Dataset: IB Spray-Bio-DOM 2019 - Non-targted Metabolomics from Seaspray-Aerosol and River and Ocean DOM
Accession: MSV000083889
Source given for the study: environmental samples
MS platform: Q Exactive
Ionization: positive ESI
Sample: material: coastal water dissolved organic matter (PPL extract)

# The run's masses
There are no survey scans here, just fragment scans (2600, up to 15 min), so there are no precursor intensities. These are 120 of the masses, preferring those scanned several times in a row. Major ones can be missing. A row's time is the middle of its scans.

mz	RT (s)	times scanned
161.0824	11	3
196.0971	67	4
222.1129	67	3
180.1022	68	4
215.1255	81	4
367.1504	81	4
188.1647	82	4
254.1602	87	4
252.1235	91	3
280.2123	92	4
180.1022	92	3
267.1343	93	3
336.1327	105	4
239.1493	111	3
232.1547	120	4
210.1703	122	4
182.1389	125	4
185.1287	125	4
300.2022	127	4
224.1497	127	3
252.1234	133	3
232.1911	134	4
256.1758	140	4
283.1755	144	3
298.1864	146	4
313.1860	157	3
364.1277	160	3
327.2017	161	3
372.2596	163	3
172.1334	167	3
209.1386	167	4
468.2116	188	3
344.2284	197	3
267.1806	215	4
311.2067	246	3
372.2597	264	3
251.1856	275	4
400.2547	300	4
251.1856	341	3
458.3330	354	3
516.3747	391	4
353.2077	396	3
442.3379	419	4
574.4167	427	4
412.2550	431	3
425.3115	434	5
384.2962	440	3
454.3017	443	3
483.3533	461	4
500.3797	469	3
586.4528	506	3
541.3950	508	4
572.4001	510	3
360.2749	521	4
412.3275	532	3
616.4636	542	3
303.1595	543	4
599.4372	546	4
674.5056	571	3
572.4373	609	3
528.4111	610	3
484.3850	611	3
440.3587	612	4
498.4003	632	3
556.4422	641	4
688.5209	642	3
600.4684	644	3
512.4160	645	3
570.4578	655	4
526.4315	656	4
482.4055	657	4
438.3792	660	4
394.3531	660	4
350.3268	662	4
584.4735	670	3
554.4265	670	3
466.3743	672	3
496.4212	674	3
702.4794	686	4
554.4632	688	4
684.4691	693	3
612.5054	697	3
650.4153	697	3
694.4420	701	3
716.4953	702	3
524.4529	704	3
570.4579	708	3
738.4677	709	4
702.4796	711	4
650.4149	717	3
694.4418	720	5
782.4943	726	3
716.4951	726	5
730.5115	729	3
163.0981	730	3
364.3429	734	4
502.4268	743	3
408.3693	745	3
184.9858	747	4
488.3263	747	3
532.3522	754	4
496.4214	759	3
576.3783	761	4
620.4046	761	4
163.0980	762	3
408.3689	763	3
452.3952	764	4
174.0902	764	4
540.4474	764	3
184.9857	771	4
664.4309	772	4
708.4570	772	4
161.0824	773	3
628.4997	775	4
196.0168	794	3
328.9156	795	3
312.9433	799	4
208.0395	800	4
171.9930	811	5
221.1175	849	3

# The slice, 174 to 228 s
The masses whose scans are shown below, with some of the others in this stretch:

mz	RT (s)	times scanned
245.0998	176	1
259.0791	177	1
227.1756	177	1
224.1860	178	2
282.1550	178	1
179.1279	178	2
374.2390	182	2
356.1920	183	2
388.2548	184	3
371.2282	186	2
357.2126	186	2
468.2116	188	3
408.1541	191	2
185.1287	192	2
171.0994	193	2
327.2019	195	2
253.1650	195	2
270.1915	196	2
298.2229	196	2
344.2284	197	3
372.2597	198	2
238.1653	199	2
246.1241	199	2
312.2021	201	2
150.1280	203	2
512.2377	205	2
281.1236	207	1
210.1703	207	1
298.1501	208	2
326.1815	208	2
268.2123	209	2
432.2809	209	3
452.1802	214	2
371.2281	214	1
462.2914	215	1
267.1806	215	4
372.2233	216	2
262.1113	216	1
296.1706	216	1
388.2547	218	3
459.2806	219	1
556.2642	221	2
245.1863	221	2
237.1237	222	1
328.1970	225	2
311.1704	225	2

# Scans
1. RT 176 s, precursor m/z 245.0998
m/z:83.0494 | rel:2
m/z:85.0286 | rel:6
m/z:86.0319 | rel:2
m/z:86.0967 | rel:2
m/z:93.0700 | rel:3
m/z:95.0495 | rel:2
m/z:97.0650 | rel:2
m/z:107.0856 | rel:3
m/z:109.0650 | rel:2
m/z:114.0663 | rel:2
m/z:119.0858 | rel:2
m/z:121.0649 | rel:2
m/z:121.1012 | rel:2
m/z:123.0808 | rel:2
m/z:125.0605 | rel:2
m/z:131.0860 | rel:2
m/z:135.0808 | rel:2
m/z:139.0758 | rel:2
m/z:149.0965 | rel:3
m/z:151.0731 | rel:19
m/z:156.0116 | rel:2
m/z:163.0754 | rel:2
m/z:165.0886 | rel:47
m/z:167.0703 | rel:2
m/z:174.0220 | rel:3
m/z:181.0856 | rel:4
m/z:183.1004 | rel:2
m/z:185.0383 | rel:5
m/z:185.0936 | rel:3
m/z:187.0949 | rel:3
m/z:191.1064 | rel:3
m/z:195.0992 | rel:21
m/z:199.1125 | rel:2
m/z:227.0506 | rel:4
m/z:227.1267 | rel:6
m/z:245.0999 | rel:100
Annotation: Ion formula probably C9H18NaO6+.
Peak formulas, by exact mass: 83.0494 C5H7O+ | 85.0286 C4H5O2+ | 93.0700 C7H9+ | 97.0650 C6H9O+ | 107.0856 C8H11+ | 109.0650 C7H9O+ | 123.0808 C8H11O+ | 125.0605 C7H9O2+ | 139.0758 C8H11O2+ | 151.0731 C7H12NaO2+ (C2H6O4 lost) | 165.0886 C8H14NaO2+ (CH4O4 lost) | 167.0703 C9H11O3+ | 183.1004 C8H16NaO3+ (CH2O3 lost) | 187.0949 C7H16NaO4+ (C2H2O2 lost) | 245.0999 C9H18NaO6+ precursor

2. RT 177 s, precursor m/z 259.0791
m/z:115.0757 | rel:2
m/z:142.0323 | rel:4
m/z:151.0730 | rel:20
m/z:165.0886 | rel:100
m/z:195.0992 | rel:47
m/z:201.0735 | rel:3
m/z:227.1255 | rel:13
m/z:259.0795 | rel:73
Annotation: Ion C9H16NaO7+, likely [M+Na]+ of C9H16O7; structure open. Likely class: Carboxylic acids and derivatives. This ion alone may not settle the call.
Peak formulas, by exact mass: 151.0730 C7H12NaO2+ | 259.0795 C9H16NaO7+ precursor

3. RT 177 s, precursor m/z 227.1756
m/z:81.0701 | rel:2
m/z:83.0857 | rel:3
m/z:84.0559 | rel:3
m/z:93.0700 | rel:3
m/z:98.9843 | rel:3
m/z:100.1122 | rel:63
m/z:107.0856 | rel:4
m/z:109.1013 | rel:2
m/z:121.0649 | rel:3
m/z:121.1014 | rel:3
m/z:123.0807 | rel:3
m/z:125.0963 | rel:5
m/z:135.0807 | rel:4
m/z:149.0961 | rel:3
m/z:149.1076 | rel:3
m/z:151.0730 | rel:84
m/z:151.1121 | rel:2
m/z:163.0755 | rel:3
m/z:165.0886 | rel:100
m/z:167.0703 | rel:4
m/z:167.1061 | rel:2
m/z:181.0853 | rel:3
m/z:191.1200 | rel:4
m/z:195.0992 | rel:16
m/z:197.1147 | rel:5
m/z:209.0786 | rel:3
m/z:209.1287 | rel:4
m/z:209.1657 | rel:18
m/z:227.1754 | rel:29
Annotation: Ion formula probably C12H23N2O2+. This scan alone may not settle the call. Some main peaks are unassigned, so the spectrum may be mixed.

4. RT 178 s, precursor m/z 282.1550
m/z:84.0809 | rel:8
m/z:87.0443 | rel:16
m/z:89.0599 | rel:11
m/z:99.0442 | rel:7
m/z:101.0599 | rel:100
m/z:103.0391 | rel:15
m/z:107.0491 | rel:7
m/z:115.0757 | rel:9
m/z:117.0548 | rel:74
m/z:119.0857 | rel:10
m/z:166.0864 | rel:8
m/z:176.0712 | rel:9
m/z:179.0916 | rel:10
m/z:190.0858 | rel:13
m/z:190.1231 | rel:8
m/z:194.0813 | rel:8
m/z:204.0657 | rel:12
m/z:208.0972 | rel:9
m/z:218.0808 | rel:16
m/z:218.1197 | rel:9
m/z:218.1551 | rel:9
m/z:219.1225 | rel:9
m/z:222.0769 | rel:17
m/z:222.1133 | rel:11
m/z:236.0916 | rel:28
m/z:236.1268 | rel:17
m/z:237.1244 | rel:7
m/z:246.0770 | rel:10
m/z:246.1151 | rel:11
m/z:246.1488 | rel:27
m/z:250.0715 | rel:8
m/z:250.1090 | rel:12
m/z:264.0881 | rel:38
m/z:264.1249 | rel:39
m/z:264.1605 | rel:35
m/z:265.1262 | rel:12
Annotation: Ion C11H24NO7+, likely [M+NH4]+ of C11H20O7; structure open.

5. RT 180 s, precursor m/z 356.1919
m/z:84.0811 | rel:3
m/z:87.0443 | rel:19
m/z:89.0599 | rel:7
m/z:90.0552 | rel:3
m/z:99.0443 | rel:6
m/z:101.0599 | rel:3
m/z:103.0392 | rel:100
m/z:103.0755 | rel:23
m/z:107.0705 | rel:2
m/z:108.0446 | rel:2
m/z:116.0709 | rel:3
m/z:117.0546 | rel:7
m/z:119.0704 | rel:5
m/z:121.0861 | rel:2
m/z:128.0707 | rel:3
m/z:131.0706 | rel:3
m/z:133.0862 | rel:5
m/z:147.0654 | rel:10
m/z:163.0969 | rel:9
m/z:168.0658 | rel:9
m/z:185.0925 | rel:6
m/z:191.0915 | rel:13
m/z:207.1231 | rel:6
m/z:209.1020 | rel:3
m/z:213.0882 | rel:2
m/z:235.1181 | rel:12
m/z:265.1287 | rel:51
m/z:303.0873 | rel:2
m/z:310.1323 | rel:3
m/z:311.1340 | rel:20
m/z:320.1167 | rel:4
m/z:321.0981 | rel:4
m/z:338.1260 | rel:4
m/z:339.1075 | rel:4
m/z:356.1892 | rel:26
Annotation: Ion C14H30NO9+, likely [M+NH4]+ of C14H26O9; structure open.
Candidates for C14H26O9 [M+NH4]+, with the chance of each: 0.21 CCOC(=O)COCCOCCOCCOCCOCC(=O)O | 0.79 something else
Peak formulas, by exact mass: 87.0443 C4H7O2+ | 89.0599 C4H9O2+ | 99.0443 C5H7O2+ | 103.0392 C4H7O3+ | 103.0755 C5H11O2+ | 117.0546 C5H9O3+ | 119.0704 C5H11O3+ | 147.0654 C6H11O4+ | 163.0969 C7H15O4+ | 168.0658 C8H10NO3+ | 191.0915 C8H15O5+ | 207.1231 C9H19O5+ | 235.1181 C10H19O6+ | 265.1287 C11H21O7+ (C3H9NO2 lost) | 311.1340 C12H23O9+ (C2H7N lost) | 356.1892 C14H30NO9+ precursor

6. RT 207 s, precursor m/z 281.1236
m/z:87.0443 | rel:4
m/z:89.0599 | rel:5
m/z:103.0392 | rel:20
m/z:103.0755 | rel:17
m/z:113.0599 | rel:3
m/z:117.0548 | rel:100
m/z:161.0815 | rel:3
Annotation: [M+H]+ of C11H20O8; best candidate, uncertain: COC(=O)COCCOCCOCCOCC(=O)O. Likely class: Carboxylic acids and derivatives.
Candidates for C11H20O8 [M+H]+, with the chance of each: 0.52 COC(=O)COCCOCCOCCOCC(=O)O | 0.48 something else
Peak formulas, by exact mass: 89.0599 C4H9O2+ | 103.0392 C4H7O3+ | 103.0755 C5H11O2+ | 117.0548 C5H9O3+

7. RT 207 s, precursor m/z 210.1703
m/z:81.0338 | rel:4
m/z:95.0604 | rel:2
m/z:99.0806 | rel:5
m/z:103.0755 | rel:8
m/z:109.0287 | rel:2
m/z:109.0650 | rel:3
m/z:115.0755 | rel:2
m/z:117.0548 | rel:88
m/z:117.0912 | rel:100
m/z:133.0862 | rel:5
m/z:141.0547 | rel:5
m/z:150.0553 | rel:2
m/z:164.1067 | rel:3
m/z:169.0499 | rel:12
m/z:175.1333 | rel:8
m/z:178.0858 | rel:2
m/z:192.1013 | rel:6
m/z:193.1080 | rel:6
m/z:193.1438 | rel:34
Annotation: Ion C9H24NO4+, likely [M+NH4]+ of C9H20O4; structure open. Likely class: Organooxygen compounds.
Peak formulas, by exact mass: 99.0806 C6H11O+ | 103.0755 C5H11O2+ | 117.0912 C6H13O2+ | 175.1333 C9H19O3+ (H2O + NH3 lost) | 193.1438 C9H21O4+ (NH3 lost)

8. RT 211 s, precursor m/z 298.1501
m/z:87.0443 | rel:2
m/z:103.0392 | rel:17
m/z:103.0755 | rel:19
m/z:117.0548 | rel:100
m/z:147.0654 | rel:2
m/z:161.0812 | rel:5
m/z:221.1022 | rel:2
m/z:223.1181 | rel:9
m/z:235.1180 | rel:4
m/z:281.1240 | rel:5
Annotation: Elutes with scan 6, and the two masses fit one molecule, C11H20O8, as [M+H]+ there and [M+NH4]+ here. That would make the ion C11H24NO8+.
Peak formulas, by exact mass: 103.0392 C4H7O3+ | 103.0755 C5H11O2+ | 117.0548 C5H9O3+ | 161.0812 C7H13O4+ | 223.1181 C9H19O6+ (C2H5NO2 lost) | 235.1180 C10H19O6+ (CH5NO2 lost) | 281.1240 C11H21O8+ (NH3 lost)

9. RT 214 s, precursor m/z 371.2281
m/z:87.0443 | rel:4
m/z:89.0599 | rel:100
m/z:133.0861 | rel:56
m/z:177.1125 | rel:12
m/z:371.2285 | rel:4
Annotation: Ion formula C16H35O9+; adduct and structure open. Likely class: Organooxygen compounds.
Peak formulas, by exact mass: 87.0443 C4H7O2+ | 89.0599 C4H9O2+ | 177.1125 C8H17O4+ | 371.2285 C16H35O9+ precursor

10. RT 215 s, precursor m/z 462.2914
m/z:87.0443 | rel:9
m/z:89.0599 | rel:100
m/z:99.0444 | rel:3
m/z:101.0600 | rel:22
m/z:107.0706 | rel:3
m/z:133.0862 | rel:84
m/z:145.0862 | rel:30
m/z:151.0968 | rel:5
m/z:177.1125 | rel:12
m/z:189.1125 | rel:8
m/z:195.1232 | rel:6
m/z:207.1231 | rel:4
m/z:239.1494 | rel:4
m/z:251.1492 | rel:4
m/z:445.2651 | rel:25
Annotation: Level 3: related to the [M+NH4]+ ion of undecaethylene glycol, OCCOCCOCCOCCOCCOCCOCCOCCOCCOCCOCCO, with -C3H6O (-58.0419 Da). 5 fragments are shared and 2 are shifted. Likely C19H40O11, observed as [M+NH4]+. Treat the relationship as a lead only.
Peak formulas, by exact mass: 87.0443 C4H7O2+ | 89.0599 C4H9O2+ | 177.1125 C8H17O4+ | 445.2651 C19H41O11+ (NH3 lost)

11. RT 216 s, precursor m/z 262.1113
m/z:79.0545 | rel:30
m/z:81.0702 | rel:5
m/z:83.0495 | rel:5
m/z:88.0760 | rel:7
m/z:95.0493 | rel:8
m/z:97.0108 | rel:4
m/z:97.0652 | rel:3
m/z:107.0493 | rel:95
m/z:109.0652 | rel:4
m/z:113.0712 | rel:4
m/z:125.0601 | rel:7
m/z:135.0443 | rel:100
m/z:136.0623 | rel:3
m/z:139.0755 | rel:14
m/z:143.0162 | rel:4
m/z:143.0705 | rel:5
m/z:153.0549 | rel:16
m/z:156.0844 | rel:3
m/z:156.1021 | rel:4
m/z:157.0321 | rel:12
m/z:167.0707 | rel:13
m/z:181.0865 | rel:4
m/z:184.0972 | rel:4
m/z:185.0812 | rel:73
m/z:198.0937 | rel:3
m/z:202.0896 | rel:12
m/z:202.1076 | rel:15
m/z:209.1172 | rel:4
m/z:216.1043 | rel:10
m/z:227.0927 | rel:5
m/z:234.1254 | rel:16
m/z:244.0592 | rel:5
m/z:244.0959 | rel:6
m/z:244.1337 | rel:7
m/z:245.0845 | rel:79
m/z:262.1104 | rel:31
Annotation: Ion formula C11H20NO4S+; adduct and structure open.
Peak formulas, by exact mass: 79.0545 C6H7+ | 81.0702 C6H9+ | 83.0495 C5H7O+ | 95.0493 C6H7O+ | 107.0493 C7H7O+ | 125.0601 C7H9O2+ | 135.0443 C8H7O2+ | 139.0755 C8H11O2+ | 143.0705 C7H11O3+ | 153.0549 C8H9O3+ | 157.0321 C7H9O2S+ | 167.0707 C9H11O3+ | 185.0812 C9H13O4+ (C2H7NS lost) | 202.0896 C9H16NO2S+ (C2H4O2 lost) | 202.1076 C9H16NO4+ (C2H4S lost) | 245.0845 C11H17O4S+ (NH3 lost) | 262.1104 C11H20NO4S+ precursor

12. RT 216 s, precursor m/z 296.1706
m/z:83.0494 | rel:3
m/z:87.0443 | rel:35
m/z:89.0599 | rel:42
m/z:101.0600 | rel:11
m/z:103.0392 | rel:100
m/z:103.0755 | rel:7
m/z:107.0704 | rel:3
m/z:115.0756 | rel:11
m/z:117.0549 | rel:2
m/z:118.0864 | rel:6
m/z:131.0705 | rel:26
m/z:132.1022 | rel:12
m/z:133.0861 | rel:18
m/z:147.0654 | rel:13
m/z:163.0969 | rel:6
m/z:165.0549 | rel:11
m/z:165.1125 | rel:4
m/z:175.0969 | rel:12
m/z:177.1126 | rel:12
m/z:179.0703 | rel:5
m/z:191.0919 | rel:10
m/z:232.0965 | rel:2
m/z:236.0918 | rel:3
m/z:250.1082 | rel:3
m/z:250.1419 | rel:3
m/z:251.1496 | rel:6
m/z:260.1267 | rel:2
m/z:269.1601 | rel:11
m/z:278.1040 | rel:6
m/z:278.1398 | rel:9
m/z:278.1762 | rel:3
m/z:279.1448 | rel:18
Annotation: Ion formula C12H26NO7+; adduct and structure open.
Peak formulas, by exact mass: 87.0443 C4H7O2+ | 89.0599 C4H9O2+ | 101.0600 C5H9O2+ | 103.0392 C4H7O3+ | 103.0755 C5H11O2+ | 115.0756 C6H11O2+ | 131.0705 C6H11O3+ | 147.0654 C6H11O4+ | 163.0969 C7H15O4+ | 165.0549 C9H9O3+ | 175.0969 C8H15O4+ | 177.1126 C8H17O4+ | 179.0703 C10H11O3+ | 191.0919 C8H15O5+ | 251.1496 C11H23O6+ (CH3NO lost) | 269.1601 C11H25O7+ (HCN lost) | 279.1448 C12H23O7+ (NH3 lost)

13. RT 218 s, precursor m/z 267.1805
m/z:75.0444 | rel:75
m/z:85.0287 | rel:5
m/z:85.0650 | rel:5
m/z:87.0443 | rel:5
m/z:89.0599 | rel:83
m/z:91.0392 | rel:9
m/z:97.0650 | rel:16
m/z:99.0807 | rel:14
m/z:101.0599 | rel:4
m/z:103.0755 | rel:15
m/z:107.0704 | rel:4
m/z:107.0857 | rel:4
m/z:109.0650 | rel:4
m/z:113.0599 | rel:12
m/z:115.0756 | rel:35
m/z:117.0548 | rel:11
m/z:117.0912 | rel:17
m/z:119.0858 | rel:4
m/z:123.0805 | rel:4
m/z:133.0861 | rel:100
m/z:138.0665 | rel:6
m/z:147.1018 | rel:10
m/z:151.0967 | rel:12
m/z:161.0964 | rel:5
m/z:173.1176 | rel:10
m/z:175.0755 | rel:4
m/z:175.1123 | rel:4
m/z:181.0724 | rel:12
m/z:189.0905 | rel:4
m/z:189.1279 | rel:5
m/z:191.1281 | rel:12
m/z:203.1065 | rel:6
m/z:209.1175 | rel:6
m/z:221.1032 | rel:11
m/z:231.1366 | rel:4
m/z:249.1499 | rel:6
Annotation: Ion C12H27O6+, likely [M+H]+ of C12H26O6; structure open.
Peak formulas, by exact mass: 75.0444 C3H7O2+ | 85.0287 C4H5O2+ | 85.0650 C5H9O+ | 87.0443 C4H7O2+ | 89.0599 C4H9O2+ | 91.0392 C3H7O3+ | 97.0650 C6H9O+ | 99.0807 C6H11O+ | 103.0755 C5H11O2+ | 109.0650 C7H9O+ | 113.0599 C6H9O2+ | 115.0756 C6H11O2+ | 117.0548 C5H9O3+ | 117.0912 C6H13O2+ | 119.0858 C9H11+ | 147.1018 C7H15O3+ | 151.0967 C6H15O4+ | 173.1176 C9H17O3+ | 191.1281 C9H19O4+ (C3H8O2 lost)

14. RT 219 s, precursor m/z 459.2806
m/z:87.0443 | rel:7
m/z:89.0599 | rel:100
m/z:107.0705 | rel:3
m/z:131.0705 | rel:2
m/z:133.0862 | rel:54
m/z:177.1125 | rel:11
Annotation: Ion formula C20H43O11+; adduct and structure open. Likely class: Organooxygen compounds.
Peak formulas, by exact mass: 87.0443 C4H7O2+ | 89.0599 C4H9O2+ | 177.1125 C8H17O4+

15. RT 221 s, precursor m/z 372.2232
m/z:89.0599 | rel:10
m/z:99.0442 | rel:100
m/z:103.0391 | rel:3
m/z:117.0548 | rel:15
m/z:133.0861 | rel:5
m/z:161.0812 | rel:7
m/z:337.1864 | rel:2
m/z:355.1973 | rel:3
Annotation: Ion C15H34NO9+, likely [M+NH4]+ of C15H30O9; structure open.
Peak formulas, by exact mass: 89.0599 C4H9O2+ | 99.0442 C5H7O2+ | 117.0548 C5H9O3+ | 161.0812 C7H13O4+

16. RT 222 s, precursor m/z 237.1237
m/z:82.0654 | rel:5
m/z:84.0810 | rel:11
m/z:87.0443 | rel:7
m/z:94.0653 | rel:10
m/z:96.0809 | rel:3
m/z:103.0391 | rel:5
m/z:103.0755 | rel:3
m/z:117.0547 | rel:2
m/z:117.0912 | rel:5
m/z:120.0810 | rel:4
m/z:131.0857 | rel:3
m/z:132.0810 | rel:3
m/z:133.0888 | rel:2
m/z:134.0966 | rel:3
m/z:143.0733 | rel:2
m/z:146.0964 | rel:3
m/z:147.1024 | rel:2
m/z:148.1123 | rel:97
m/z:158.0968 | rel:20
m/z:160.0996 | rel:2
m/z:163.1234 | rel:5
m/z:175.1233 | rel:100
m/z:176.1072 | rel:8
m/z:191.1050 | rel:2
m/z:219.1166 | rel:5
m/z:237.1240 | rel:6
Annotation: Ion formula C12H17N2O3+; adduct and structure open.
Candidates for C12H18N2O4 [M+H-H2O]+, with the chance of each: 0.25 pyrraline, NC(CCCCn1c(C=O)ccc1CO)C(=O)O | 0.75 something else
Peak formulas, by exact mass: 82.0654 C5H8N+ | 84.0810 C5H10N+ | 87.0443 C4H7O2+ | 94.0653 C6H8N+ | 103.0391 C4H7O3+ | 117.0912 C6H13O2+ | 120.0810 C8H10N+ | 148.1123 C10H14N+ (C2H3NO3 lost) | 158.0968 C11H12N+ (CH5NO3 lost) | 163.1234 C10H15N2+ (C2H2O3 lost) | 175.1233 C11H15N2+ (CH2O3 lost) | 176.1072 C11H14NO+ (CH3NO2 lost) | 237.1240 C12H17N2O3+ precursor

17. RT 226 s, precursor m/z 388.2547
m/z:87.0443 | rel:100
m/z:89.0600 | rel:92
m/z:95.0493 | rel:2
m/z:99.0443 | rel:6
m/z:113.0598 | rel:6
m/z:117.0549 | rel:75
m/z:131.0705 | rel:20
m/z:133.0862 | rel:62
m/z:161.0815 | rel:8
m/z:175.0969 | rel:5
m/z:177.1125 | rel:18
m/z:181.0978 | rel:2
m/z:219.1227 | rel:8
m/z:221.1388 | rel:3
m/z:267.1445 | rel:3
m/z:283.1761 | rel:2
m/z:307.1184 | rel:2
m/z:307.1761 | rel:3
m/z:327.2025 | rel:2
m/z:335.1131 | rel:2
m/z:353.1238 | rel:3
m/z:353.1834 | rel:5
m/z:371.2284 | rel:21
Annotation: Likely Octaethylene glycol, OCCOCCOCCOCCOCCOCCOCCOCCO or a close isomer (C16H34O9, [M+NH4]+). Likely class: Organooxygen compounds.
Candidates for C16H34O9 [M+NH4]+, with the chance of each: 0.42 Octaethylene glycol, OCCOCCOCCOCCOCCOCCOCCOCCO | 0.58 something else
Peak formulas, by exact mass: 87.0443 C4H7O2+ | 89.0600 C4H9O2+ | 99.0443 C5H7O2+ | 113.0598 C6H9O2+ | 117.0549 C5H9O3+ | 131.0705 C6H11O3+ | 161.0815 C7H13O4+ | 175.0969 C8H15O4+ | 177.1125 C8H17O4+ | 371.2284 C16H35O9+ (NH3 lost)

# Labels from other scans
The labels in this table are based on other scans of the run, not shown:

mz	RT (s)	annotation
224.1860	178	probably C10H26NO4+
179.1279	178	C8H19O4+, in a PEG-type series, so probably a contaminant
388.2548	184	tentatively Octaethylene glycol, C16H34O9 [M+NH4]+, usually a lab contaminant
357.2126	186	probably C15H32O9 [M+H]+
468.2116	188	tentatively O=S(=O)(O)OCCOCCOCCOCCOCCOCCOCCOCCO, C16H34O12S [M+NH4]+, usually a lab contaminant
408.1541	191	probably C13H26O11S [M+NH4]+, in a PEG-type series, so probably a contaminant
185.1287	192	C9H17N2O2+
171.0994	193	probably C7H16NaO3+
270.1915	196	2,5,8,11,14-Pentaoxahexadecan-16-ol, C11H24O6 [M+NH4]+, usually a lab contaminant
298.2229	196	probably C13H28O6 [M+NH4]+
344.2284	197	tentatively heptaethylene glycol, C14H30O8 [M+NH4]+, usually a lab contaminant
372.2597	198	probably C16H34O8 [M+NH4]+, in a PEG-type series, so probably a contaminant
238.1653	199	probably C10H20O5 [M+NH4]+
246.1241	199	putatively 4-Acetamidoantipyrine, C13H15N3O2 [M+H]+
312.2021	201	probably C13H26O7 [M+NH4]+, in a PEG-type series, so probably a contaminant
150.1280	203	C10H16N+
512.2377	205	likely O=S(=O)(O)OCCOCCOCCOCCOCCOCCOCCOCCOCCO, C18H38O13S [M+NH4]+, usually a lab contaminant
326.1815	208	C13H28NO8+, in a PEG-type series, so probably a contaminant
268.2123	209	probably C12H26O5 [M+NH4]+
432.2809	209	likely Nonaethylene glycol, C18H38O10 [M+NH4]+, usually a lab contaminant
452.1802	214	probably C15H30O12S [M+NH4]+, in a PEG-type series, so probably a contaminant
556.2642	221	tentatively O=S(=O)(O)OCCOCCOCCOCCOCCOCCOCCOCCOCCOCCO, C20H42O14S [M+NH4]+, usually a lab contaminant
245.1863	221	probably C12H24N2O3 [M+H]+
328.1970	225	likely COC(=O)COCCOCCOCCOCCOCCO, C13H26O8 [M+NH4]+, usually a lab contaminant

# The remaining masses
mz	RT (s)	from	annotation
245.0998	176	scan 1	tentatively C9H18NaO6+
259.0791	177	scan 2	probably C9H16O7 [M+Na]+
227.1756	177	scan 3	tentatively C12H23N2O2+ (the spectrum may be mixed)
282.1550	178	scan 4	probably C11H20O7 [M+NH4]+, in a PEG-type series, so probably a contaminant
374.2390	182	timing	probably [M+NH4]+ of the molecule that gives 357.2126 (C15H32O9)
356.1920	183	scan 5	probably C14H26O9 [M+NH4]+
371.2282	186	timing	probably [M+H]+ of the molecule that gives 388.2548 (tentatively Octaethylene glycol), usually a lab contaminant
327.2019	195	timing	probably [M+H]+ of the molecule that gives 344.2284 (tentatively heptaethylene glycol), usually a lab contaminant
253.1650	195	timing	probably [M+H]+ of the molecule that gives 270.1915 (2,5,8,11,14-Pentaoxahexadecan-16-ol), usually a lab contaminant
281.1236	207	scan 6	tentatively COC(=O)COCCOCCOCCOCC(=O)O, C11H20O8 [M+H]+, usually a lab contaminant
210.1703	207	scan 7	probably C9H20O4 [M+NH4]+
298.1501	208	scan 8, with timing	probably [M+NH4]+ of the molecule that gives 281.1236 (tentatively COC(=O)COCCOCCOCCOCC(=O)O), usually a lab contaminant
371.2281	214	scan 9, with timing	probably [M+H]+ of the molecule that gives 388.2547 (likely Octaethylene glycol or an isomer), usually a lab contaminant
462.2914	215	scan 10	probably C19H40O11 [M+NH4]+, in a PEG-type series, so probably a contaminant
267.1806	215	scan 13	probably C12H26O6 [M+H]+, in a PEG-type series, so probably a contaminant
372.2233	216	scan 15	probably C15H30O9 [M+NH4]+, in a PEG-type series, so probably a contaminant
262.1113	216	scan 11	C11H20NO4S+
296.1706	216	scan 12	C12H26NO7+
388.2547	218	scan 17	likely Octaethylene glycol or an isomer, C16H34O9 [M+NH4]+, usually a lab contaminant
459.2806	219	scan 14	C20H43O11+, in a PEG-type series, so probably a contaminant
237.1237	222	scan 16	C12H17N2O3+
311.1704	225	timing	probably [M+H]+ of the molecule that gives 328.1970 (likely COC(=O)COCCOCCOCCOCCOCCO), usually a lab contaminant

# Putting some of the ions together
- At 184 s, 2 masses probably come from one molecule, tentatively Octaethylene glycol (C16H34O9), usually a lab contaminant: 388.2548 [M+NH4]+ and 371.2282 [M+H]+.
- At 186 s, 2 masses probably come from one molecule, C15H32O9: 357.2126 [M+H]+ and 374.2390 [M+NH4]+.
- At 196 s, 2 masses probably come from one molecule, 2,5,8,11,14-Pentaoxahexadecan-16-ol (C11H24O6), usually a lab contaminant: 270.1915 [M+NH4]+ and 253.1650 [M+H]+.
- At 197 s, 2 masses probably come from one molecule, tentatively heptaethylene glycol (C14H30O8), usually a lab contaminant: 344.2284 [M+NH4]+ and 327.2019 [M+H]+.
- At 207 s, 2 masses probably come from one molecule, tentatively COC(=O)COCCOCCOCCOCC(=O)O (C11H20O8), usually a lab contaminant: 281.1236 [M+H]+ and 298.1501 [M+NH4]+.
- At 218 s, 2 masses probably come from one molecule, likely Octaethylene glycol or an isomer (C16H34O9), usually a lab contaminant: 388.2547 [M+NH4]+ and 371.2281 [M+H]+.
- At 225 s, 2 masses probably come from one molecule, likely COC(=O)COCCOCCOCCOCCOCCO (C13H26O8), usually a lab contaminant: 328.1970 [M+NH4]+ and 311.1704 [M+H]+.